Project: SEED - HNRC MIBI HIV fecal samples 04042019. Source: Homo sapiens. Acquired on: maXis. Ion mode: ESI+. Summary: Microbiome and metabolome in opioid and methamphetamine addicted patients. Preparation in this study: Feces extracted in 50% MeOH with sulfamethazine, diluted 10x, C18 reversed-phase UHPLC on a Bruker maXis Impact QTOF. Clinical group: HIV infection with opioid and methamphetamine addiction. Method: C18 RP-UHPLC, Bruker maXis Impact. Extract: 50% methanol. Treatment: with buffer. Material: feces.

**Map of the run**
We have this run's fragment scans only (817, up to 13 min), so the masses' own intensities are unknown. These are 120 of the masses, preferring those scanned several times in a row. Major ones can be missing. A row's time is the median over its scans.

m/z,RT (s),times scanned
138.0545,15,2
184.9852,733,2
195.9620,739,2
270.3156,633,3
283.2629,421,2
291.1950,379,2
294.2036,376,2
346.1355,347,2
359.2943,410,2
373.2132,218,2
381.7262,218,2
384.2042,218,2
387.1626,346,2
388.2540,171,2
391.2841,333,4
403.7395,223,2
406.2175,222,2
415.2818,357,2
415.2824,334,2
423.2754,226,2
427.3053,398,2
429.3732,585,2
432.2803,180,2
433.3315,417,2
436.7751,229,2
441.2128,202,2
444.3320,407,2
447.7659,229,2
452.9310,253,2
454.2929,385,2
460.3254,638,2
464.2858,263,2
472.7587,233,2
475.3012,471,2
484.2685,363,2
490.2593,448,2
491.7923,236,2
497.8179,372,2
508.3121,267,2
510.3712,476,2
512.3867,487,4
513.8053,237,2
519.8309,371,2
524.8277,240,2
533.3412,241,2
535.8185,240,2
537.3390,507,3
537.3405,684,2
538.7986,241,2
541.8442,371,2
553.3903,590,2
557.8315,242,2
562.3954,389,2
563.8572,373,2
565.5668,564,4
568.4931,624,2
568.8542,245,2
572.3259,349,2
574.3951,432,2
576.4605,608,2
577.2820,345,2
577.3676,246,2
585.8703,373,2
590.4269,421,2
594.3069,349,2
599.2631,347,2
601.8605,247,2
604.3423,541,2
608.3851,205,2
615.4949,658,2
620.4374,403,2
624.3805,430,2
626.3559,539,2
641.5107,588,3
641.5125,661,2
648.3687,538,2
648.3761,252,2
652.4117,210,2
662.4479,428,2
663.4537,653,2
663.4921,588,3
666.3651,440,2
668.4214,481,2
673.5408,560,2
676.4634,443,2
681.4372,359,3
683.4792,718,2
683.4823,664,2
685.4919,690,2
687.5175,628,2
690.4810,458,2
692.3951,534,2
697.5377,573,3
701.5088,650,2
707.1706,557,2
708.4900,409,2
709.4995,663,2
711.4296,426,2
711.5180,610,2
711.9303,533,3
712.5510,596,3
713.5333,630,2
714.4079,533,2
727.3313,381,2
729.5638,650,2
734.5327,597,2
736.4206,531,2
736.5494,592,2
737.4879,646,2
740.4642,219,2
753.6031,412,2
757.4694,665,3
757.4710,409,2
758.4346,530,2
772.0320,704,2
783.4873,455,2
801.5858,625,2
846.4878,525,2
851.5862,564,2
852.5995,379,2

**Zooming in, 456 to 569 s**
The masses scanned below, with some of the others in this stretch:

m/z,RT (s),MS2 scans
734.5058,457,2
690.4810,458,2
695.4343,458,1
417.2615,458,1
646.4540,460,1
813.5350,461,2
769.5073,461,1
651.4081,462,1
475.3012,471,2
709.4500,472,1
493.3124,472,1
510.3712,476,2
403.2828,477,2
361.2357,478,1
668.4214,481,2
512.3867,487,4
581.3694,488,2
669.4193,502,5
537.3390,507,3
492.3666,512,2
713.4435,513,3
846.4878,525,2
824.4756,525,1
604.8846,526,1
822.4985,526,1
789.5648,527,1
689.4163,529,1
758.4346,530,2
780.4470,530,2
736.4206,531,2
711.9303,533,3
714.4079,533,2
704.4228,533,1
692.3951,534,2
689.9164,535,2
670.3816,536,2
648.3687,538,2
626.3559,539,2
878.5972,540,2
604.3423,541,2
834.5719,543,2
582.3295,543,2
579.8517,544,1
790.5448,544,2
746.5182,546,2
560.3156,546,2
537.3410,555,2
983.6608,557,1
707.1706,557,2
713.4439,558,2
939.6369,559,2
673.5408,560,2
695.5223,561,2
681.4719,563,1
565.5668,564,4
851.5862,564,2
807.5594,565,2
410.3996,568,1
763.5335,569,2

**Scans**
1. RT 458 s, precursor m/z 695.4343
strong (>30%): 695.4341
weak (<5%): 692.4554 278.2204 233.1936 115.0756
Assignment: [M+Na]+ of C36H64O11; best candidate, uncertain: CCCCCCCCc1ccc(OCCOCCOCCOCCOCCOCCOCCOCCOCCOC(=O)CCC)cc1. Another ion of the same compound would help confirm this. Estimated probability 0.55.

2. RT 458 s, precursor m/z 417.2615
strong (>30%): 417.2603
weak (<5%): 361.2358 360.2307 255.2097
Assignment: Fragment formulas: 361.2358 C22H33O4+, 255.2097 C19H27+. Ion formula probably C23H38NaO5+. Estimated probability 0.54.

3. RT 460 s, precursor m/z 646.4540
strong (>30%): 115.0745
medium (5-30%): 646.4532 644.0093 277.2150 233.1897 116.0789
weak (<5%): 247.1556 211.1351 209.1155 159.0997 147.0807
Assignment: Fragment formulas: 277.2150 C18H29O2+, 233.1897 C16H25O+, 115.0745 C6H11O2+. [M+NH4]+ of C34H60O10; best candidate, uncertain: CCCCCCCCc1ccc(OCCOCCOCCOCCOCCOCCOCCOCCOC(=O)CCC)cc1. Estimated probability 0.69. Class: Benzene and substituted derivatives.
Ranked candidates: CCCCCCCCc1ccc(OCCOCCOCCOCCOCCOCCOCCOCCOC(=O)CCC)cc1 as [M+NH4]+ 69% | CCCCCCCCc1ccc(OCCOCCOCCOCCOCCOCCOCCOCCOCCOCCN)cc1 as [M+H]+ 5% | C=COCCOCCOCCOCCOCCOCCOCCOCCOCCOc1ccc(CCCCCCCC)cc1 as [M+NH4]+ 5% | not listed 21%

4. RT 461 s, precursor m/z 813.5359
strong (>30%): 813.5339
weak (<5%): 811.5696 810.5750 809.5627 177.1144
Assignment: Ion formula probably C42H78NaO13+. Another ion of the same compound would help confirm this.

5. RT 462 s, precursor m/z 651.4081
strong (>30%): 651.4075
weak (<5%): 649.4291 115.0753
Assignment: Appears at about the same time as scan 3, and the two masses fit one molecule, C34H60O10, as [M+NH4]+ there and [M+Na]+ here. The ion is then C34H60NaO10+.

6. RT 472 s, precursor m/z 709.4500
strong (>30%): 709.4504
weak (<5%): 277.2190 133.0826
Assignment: Composition C37H66NaO11+; not identified further. Another ion of the same compound would help confirm this.

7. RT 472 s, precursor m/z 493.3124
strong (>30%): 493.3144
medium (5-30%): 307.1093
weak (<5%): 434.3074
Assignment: Ion formula probably C26H46NaO7+. Another ion of the same compound would help confirm this.

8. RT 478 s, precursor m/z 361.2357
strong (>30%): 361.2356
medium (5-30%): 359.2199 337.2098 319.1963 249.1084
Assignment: Ion formula probably C20H34NaO4+. This scan alone may not settle the call.

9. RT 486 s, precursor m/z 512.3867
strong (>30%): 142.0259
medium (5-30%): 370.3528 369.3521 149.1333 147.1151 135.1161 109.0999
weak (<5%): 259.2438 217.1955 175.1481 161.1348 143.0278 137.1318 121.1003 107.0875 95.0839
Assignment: Fragments: 369.3521 C27H45+, 217.1955 C16H25+, 142.0259 C2H9NO4P+, 135.1161 C10H15+. Likely formula C29H54NO4P ([M+H]+, ion C29H55NO4P+). Estimated probability 0.80. Class: Steroids and steroid derivatives.
Ranked candidates for C29H54NO4P [M+H]+: CC(C)CCCC(C)C1CCC2C3CCC4CC(OP(=O)(O)OCCN)CCC4(C)C3CCC12C (in silico) 16% | not listed 84%

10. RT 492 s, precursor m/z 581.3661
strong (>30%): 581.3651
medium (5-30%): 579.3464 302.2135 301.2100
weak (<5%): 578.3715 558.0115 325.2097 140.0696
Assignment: Ion formula probably C30H54NaO9+. Another ion of the same compound would help confirm this.

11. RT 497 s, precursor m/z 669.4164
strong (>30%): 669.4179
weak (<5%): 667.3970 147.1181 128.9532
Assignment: Ion formula probably C34H62NaO11+. Another ion of the same compound would help confirm this.

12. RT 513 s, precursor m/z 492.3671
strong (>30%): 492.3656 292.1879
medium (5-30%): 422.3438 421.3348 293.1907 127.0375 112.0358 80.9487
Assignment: Likely formula C27H51NO5 ([M+Na]+, ion C27H51NNaO5+). Estimated probability 0.84. Class: Carboxylic acids and derivatives. Another ion of the same compound would help confirm this.

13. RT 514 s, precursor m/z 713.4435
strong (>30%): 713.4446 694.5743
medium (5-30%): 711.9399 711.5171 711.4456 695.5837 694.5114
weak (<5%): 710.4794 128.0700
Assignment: Ion formula probably C36H66NaO12+. Another ion of the same compound would help confirm this.

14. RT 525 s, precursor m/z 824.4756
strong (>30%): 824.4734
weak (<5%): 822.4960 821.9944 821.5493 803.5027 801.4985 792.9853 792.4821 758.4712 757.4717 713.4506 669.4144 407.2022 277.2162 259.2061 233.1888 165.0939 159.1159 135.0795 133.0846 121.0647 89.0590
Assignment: By mass alone: 121.0647 C8H9O+, 89.0590 C4H9O2+. Possible markers: 89.0590 (polyethylene glycol unit).

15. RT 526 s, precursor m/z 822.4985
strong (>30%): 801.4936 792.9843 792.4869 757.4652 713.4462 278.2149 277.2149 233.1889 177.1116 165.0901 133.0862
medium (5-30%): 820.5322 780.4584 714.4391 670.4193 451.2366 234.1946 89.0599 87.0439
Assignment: Losses from the precursor: CH2O to 792.4869. By mass alone: 133.0862 C6H13O3+, 89.0599 C4H9O2+, 87.0439 C4H7O2+. Possible markers: 133.0862 (polyethylene glycol unit), 89.0599 (polyethylene glycol unit).

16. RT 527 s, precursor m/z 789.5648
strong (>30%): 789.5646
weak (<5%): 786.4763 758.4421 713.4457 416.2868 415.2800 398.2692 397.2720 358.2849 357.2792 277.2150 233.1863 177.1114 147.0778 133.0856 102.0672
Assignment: Peaks explained: 415.2800 C24H40NaO4+, 357.2792 C24H37O2+. Ion formula probably C48H78NaO7+. Estimated probability 0.62.

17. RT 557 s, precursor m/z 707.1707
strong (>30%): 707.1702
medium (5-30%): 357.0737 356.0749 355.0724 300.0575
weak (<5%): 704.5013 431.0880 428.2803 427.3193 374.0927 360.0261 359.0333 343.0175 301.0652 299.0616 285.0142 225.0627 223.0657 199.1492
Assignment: Likely siloxane background ion. This scan alone may not settle the call. Estimated probability 0.93.

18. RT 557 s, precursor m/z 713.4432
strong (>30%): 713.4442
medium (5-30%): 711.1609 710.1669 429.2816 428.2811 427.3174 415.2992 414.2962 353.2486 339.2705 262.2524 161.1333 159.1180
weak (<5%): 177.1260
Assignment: Ion formula probably C36H66NaO12+. Another ion of the same compound would help confirm this.

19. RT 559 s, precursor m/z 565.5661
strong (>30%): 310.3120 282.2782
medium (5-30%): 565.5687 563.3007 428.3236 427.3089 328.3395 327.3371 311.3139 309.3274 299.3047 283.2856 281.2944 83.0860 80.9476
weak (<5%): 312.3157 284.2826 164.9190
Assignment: Ion formula probably C36H73N2O2+. This spectrum alone may not be enough to confirm it. Estimated probability 0.83.
Ranked candidates for C36H72N2O2 [M+H]+: N-[2-(hexadecanoylamino)ethyl]octadecanamide, CCCCCCCCCCCCCCCCCC(=O)NCCNC(=O)CCCCCCCCCCCCCCC 11% | CCCCCCCCCCCCCCCC(=O)NCCN(CC)C(=O)CCCCCCCCCCCCCCC (in silico) 5% | not listed 84%

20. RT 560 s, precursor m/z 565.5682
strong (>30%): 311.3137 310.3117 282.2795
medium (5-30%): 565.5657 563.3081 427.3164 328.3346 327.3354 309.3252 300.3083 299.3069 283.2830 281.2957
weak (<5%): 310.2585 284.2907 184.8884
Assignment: Ion formula probably C36H73N2O2+. This spectrum alone may not be enough to confirm it.

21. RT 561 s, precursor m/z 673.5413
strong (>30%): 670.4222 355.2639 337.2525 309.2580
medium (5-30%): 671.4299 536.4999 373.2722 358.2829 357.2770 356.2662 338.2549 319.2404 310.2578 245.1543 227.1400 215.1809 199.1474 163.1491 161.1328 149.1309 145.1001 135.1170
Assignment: Assigned product ions: 373.2722 C24H37O3+, 357.2770 C24H37O2+, 337.2525 C24H33O+, 319.2404 C24H31+, 309.2580 C23H33+, 145.1001 C11H13+. Ion formula probably C42H73O6+.

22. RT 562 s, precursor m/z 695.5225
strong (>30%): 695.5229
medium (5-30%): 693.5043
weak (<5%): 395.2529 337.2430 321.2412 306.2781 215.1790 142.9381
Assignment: Peaks explained: 321.2412 C20H33O3+, 215.1790 C16H23+. Ion formula probably C42H72NaO6+.

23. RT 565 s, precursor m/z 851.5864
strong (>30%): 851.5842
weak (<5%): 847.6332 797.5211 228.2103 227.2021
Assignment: Composition C46H84NaO12+; not identified further. Another ion of the same compound would help confirm this.

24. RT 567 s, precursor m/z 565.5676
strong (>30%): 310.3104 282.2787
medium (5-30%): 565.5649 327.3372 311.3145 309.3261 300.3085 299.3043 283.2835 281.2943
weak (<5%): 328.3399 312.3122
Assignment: Assigned ions: 327.3372 C20H43N2O+, 310.3104 C20H40NO+, 282.2787 C18H36NO+. Likely N-[2-(hexadecanoylamino)ethyl]octadecanamide, CCCCCCCCCCCCCCCCCC(=O)NCCNC(=O)CCCCCCCCCCCCCCC or a close isomer (C36H72N2O2, [M+H]+). Estimated probability 0.73. Class: Fatty Acyls.

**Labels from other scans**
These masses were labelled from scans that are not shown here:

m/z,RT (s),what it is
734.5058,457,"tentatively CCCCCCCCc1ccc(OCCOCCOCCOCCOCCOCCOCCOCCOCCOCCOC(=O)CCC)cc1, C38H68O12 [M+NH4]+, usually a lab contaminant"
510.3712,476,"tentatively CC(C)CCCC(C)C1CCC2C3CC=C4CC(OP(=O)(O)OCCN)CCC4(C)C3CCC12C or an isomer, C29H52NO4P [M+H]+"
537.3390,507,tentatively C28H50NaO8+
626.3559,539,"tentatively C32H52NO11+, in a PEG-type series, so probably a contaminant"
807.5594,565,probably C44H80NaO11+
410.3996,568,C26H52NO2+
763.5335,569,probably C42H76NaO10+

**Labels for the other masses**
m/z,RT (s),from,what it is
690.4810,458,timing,"probably [M+NH4]+ of the molecule that gives 695.4343 (C36H64O11), usually a lab contaminant"
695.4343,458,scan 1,"tentatively CCCCCCCCc1ccc(OCCOCCOCCOCCOCCOCCOCCOCCOCCOC(=O)CCC)cc1, C36H64O11 [M+Na]+, usually a lab contaminant"
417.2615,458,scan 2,tentatively C23H38NaO5+
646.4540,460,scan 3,"tentatively CCCCCCCCc1ccc(OCCOCCOCCOCCOCCOCCOCCOCCOC(=O)CCC)cc1, C34H60O10 [M+NH4]+, usually a lab contaminant"
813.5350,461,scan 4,tentatively C42H78NaO13+
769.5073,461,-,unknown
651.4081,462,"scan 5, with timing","probably [M+Na]+ of the molecule that gives 646.4540 (C34H60O10), usually a lab contaminant"
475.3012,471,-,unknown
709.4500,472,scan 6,probably C37H66NaO11+
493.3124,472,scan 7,tentatively C26H46NaO7+
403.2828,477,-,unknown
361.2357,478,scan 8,tentatively C20H34NaO4+
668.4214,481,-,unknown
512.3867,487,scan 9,probably C29H54NO4P [M+H]+
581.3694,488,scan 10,tentatively C30H54NaO9+
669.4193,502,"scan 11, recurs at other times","tentatively C34H62NaO11+ (perhaps background, or a peak's tail)"
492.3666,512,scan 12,probably C27H51NO5 [M+Na]+
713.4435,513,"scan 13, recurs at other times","tentatively C36H66NaO12+ (perhaps background, or a peak's tail)"
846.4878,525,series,"probably an ethoxylated polymer, in a series with steps of C2H4O"
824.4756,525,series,"probably an ethoxylated polymer, in a series with steps of C2H4O"
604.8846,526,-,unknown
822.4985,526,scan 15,unknown
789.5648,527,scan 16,tentatively C48H78NaO7+
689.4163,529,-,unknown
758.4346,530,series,"probably an ethoxylated polymer, in a series with steps of C2H4O"
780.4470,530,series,"probably an ethoxylated polymer, in a series with steps of C2H4O"
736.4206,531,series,"probably an ethoxylated polymer, in a series with steps of C2H4O"
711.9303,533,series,"probably an ethoxylated polymer, in a series with steps of C2H4O"
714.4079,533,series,"probably an ethoxylated polymer, in a series with steps of C2H4O"
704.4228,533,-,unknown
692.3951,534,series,"probably an ethoxylated polymer, in a series with steps of C2H4O"
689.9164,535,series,"probably an ethoxylated polymer, in a series with steps of C2H4O"
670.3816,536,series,"probably an ethoxylated polymer, in a series with steps of C2H4O"
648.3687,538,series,"probably an ethoxylated polymer, in a series with steps of C2H4O"
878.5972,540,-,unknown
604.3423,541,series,"probably an ethoxylated polymer, in a series with steps of C2H4O"
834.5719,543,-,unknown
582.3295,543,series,"probably an ethoxylated polymer, in a series with steps of C2H4O"
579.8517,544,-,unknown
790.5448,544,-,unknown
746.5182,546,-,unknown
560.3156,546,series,"probably an ethoxylated polymer, in a series with steps of C2H4O"
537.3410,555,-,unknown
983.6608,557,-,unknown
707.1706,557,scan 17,probably a siloxane background ion
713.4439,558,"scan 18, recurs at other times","tentatively C36H66NaO12+ (perhaps background, or a peak's tail)"
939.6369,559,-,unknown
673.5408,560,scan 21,tentatively C42H73O6+
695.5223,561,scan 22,tentatively C42H72NaO6+
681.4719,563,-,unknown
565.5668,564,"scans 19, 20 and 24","likely N-[2-(hexadecanoylamino)ethyl]octadecanamide or an isomer, C36H72N2O2 [M+H]+, usually a lab contaminant"
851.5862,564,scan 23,probably C46H84NaO12+

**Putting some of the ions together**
- At 458 s, 2 masses probably come from one molecule, tentatively CCCCCCCCc1ccc(OCCOCCOCCOCCOCCOCCOCCOCCOCCOC(=O)CCC)cc1 (C36H64O11), usually a lab contaminant: 695.4343 [M+Na]+ and 690.4810 [M+NH4]+.
- At 460 s, 2 masses probably come from one molecule, tentatively CCCCCCCCc1ccc(OCCOCCOCCOCCOCCOCCOCCOCCOC(=O)CCC)cc1 (C34H60O10), usually a lab contaminant: 646.4540 [M+NH4]+ and 651.4081 [M+Na]+.